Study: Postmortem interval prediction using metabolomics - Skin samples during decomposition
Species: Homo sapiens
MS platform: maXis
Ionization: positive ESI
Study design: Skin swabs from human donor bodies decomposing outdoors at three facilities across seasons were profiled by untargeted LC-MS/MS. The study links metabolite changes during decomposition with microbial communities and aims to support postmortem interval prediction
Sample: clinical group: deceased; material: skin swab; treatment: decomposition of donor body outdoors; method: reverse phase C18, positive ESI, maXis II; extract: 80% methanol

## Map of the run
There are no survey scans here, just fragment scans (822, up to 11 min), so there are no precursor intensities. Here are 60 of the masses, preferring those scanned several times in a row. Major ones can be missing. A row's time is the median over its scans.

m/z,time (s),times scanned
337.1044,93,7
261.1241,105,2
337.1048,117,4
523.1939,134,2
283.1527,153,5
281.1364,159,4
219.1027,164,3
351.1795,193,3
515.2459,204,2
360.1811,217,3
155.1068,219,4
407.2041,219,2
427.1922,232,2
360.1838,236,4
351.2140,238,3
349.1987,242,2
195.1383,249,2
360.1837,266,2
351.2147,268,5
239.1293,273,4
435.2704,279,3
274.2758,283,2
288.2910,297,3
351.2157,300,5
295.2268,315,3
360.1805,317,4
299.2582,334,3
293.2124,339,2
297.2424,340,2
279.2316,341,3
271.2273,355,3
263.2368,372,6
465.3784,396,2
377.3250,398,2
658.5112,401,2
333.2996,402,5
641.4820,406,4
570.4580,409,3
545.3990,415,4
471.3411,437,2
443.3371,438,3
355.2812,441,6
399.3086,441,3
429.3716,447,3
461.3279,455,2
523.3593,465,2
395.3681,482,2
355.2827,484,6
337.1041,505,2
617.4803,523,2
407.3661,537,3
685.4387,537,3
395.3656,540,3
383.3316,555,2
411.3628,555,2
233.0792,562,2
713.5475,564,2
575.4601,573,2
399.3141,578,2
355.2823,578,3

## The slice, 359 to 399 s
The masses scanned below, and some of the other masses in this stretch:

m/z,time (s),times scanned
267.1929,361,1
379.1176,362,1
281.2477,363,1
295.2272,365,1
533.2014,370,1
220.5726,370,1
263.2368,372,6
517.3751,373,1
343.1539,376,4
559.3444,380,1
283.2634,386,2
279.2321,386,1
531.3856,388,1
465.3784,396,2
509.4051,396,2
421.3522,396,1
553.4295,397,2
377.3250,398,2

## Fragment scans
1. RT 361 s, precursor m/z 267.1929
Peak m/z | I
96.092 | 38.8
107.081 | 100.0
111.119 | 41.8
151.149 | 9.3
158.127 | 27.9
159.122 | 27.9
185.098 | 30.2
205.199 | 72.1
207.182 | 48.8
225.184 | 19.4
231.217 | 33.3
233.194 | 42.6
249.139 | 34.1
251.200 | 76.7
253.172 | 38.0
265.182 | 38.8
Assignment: Precursor loses HCl to 231.217, C2H2O to 225.184. Small ions: 151.149 C11H19+, 111.119 C8H15+.

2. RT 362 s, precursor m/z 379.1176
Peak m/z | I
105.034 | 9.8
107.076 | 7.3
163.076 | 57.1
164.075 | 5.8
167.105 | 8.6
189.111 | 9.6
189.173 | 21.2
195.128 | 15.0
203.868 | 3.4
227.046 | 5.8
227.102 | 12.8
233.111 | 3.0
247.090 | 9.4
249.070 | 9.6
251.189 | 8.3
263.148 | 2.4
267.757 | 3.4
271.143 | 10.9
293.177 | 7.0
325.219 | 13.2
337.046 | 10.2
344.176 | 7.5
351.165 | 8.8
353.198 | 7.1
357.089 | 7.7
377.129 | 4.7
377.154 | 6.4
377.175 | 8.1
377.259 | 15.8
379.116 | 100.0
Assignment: Ion formula probably C20H20NaO6+. This scan alone may not settle the call.

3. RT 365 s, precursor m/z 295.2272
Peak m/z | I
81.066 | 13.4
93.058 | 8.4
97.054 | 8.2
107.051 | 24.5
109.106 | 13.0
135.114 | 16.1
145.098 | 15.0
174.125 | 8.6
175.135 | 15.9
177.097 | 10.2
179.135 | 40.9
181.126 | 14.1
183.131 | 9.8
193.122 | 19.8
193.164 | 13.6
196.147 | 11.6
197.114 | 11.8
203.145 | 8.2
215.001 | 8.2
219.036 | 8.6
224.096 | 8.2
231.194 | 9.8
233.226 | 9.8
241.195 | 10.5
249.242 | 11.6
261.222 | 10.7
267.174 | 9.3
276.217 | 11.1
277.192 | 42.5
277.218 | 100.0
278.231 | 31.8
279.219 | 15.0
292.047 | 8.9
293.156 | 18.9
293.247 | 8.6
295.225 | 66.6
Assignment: Ion formula probably C18H31O3+.

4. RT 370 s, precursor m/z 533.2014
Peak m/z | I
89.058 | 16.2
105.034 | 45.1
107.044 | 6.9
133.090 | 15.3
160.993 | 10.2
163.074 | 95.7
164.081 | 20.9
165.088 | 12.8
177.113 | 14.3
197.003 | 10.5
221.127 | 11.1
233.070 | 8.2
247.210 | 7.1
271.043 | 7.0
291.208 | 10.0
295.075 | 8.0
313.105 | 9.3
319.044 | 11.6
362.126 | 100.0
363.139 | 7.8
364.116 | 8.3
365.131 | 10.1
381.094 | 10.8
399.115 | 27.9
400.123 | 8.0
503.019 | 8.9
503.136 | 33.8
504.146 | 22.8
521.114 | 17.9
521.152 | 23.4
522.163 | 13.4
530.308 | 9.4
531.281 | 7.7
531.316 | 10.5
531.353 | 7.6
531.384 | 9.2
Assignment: Ion formula probably C26H26FN8O4+. The call may need more than this one scan.
Peaks:
- 107.044: C2H7N2O3+
- 164.081: C8H10N3O+
Ranked candidates for C26H25FN8O4 [M+H]+:
- C#CCN(Cc1cc2c(=O)[nH]c(C)nc2cc1C)c1ccc(C(=O)NC(CCc2nn[nH]n2)C(=O)O)c(F)c1 (0.43)
- none of these (0.57)

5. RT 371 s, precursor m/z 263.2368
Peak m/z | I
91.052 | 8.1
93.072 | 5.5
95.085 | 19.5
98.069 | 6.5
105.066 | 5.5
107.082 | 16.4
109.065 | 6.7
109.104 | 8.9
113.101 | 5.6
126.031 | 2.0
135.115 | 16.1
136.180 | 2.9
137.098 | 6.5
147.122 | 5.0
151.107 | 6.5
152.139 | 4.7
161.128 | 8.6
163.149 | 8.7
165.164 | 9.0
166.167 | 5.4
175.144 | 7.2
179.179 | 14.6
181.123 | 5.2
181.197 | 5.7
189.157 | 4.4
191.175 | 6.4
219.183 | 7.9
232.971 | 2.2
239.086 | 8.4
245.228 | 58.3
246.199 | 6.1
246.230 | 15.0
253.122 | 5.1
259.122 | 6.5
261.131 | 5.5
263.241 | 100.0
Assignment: Precursor loses H2O to 245.228. Formula candidates: C18H31O+, score 0.92. Under C18H31O+: fragment formulas: 245.228 C18H29+, 181.197 C13H25+, 179.179 C13H23+, 165.164 C12H21+, 163.149 C12H19+, 135.115 C10H15+, 109.065 C7H9O+, 95.085 C7H11+, 93.072 C7H9+.

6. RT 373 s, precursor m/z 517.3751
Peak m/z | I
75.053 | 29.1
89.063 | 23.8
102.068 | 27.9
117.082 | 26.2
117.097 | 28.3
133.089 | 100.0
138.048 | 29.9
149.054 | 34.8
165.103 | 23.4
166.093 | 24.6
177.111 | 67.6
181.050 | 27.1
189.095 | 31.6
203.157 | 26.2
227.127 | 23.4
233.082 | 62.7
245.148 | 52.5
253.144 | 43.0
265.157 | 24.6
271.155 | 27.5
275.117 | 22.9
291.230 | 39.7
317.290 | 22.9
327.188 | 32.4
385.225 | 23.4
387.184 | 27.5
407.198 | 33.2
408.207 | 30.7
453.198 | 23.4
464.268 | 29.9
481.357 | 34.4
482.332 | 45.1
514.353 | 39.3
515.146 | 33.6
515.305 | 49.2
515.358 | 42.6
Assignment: Precursor loses 2 H2O to 481.357.

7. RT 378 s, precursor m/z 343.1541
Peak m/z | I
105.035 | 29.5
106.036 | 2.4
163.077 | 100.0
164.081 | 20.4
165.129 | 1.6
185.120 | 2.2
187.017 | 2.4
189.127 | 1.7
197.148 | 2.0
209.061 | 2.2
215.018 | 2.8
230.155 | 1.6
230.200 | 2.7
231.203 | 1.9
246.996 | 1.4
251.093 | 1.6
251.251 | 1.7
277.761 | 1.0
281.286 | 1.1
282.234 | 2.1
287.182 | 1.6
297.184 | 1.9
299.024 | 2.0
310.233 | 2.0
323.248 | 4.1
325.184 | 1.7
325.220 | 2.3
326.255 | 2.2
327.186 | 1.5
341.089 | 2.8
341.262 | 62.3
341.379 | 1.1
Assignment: Likely Di(propylene glycol) dibenzoate, CC(COCC(C)OC(=O)c1ccccc1)OC(=O)c1ccccc1 or a close isomer (C20H22O5, [M+H]+). This scan alone may not settle the call.
Peaks:
- 105.035: C7H5O+
- 163.077: C10H11O2+
Ranked candidates for C20H22O5 [M+H]+:
- Di(propylene glycol) dibenzoate, CC(COCC(C)OC(=O)c1ccccc1)OC(=O)c1ccccc1 (0.38)
- 2-(2-benzoyloxypropoxy)propyl benzoate, CC(COC(=O)c1ccccc1)OCC(C)OC(=O)c1ccccc1 (0.09)
- 3-(3-benzoyloxypropoxy)propyl benzoate, O=C(OCCCOCCCOC(=O)c1ccccc1)c1ccccc1 (0.05)
- none of these (0.48)

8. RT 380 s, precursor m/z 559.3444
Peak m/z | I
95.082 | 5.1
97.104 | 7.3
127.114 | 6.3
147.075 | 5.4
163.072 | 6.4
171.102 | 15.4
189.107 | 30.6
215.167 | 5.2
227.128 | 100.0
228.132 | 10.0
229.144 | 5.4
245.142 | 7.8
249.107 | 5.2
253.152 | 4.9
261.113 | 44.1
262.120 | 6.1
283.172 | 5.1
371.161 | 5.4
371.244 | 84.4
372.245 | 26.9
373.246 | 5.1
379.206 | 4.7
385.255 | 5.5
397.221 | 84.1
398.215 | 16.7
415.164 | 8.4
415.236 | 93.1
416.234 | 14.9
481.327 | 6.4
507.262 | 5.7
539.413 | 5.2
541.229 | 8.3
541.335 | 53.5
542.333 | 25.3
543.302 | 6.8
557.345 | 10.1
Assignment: Ion formula probably C29H51O10+.
Peaks:
- 171.102: C9H15O3+
- 227.128: C12H19O4+
- 229.144: C12H21O4+
- 261.113: C15H17O4+
- 283.172: C19H23O2+
- 371.244: C20H35O6+
- 385.255: C21H37O6+
- 397.221: C21H33O7+
- 415.236: C21H35O8+
- 541.335: C29H49O9+

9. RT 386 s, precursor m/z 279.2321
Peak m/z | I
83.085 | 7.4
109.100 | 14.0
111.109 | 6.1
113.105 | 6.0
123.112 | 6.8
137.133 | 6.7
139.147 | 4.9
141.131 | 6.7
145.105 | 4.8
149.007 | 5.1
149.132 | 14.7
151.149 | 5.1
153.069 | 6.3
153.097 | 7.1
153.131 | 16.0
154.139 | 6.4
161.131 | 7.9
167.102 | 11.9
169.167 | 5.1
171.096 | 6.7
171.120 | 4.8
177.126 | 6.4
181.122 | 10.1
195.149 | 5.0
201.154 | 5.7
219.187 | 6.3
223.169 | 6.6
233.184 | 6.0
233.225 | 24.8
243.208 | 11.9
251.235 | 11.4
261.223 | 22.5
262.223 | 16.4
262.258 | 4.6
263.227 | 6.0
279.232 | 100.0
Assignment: Ion formula probably C18H31O2+.

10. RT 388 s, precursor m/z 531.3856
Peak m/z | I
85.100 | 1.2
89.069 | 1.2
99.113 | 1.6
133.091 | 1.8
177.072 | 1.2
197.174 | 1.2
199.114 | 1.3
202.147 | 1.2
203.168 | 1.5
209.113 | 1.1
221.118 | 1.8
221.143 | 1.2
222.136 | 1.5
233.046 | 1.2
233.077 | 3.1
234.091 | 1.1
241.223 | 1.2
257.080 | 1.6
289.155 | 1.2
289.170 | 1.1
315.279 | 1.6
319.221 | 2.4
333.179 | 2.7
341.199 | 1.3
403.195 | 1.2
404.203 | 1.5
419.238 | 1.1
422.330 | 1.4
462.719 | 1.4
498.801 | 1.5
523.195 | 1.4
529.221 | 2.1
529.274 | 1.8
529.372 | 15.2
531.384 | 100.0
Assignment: Ion formula probably C27H56NaO8+. Another ion of the same compound would help confirm this.

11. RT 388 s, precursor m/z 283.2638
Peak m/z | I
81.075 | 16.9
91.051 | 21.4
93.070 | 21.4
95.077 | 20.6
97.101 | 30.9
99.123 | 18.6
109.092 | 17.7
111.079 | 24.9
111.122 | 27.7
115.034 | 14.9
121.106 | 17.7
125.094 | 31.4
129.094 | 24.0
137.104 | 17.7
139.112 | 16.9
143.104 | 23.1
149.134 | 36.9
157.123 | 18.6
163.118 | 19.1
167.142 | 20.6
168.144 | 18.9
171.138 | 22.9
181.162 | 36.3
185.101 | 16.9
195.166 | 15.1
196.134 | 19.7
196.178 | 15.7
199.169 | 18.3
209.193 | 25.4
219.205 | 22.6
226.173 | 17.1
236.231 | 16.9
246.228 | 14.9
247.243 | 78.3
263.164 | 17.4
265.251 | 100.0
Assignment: Ion formula C18H35O2+; adduct and structure open. Much of the strong signal is not assigned to this ion.

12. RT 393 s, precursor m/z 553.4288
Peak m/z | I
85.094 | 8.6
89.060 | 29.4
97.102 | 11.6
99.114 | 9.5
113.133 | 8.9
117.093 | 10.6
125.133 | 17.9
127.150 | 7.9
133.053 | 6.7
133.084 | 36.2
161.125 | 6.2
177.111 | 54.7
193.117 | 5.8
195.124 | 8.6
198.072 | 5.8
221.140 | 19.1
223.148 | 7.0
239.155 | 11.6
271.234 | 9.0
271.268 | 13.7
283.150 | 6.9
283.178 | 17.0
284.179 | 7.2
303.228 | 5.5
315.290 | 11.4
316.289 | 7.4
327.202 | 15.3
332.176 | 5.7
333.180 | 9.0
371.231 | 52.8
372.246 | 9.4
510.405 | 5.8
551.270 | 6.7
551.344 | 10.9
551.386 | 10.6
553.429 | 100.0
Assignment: Ion formula probably C29H61O9+.
Peaks:
- 89.060: C4H9O2+
- 97.102: C7H13+
- 113.133: C8H17+
- 125.133: C9H17+
- 177.111: C8H17O4+
- 195.124: C8H19O5+
- 221.140: C10H21O5+
- 223.148: C17H19+
- 283.178: C12H27O7+
- 315.290: C19H39O3+
- 327.202: C14H31O8+
- 371.231: C16H35O9+
- 553.429: precursor
Ranked candidates for C29H60O9 [M+H]+:
- CCCCCCCCCCCCCOCCOCCOCCOCCOCCOCCOCCOCCO (0.08)
- CC(C)CCCCCCCCCCOCCOCCOCCOCCOCCOCCOCCOCCO (0.06)
- CCCCCCCCCCCCCCCOC(O)COCCOCCOCCOCCOCCOCCO (0.03)
- none of these (0.83)

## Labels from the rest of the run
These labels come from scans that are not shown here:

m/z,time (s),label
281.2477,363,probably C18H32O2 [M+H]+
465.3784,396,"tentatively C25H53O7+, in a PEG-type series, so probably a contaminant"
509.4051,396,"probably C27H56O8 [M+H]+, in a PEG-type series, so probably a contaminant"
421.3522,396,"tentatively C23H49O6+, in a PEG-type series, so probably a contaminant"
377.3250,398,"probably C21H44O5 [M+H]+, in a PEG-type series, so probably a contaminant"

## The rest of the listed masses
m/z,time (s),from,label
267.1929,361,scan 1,not assigned
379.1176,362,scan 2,tentatively C20H20NaO6+
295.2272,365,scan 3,tentatively C18H31O3+
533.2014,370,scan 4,tentatively C26H26FN8O4+
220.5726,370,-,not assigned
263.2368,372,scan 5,not assigned
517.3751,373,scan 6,not assigned
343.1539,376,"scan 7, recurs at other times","likely Di(propylene glycol) dibenzoate or an isomer, C20H22O5 [M+H]+, usually a lab contaminant (perhaps background, or a peak's tail)"
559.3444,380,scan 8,tentatively C29H51O10+
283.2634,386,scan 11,probably C18H35O2+ (the spectrum may be mixed)
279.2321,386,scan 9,tentatively C18H31O2+
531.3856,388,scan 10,tentatively C27H56NaO8+
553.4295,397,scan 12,"tentatively C29H61O9+, in a PEG-type series, so probably a contaminant"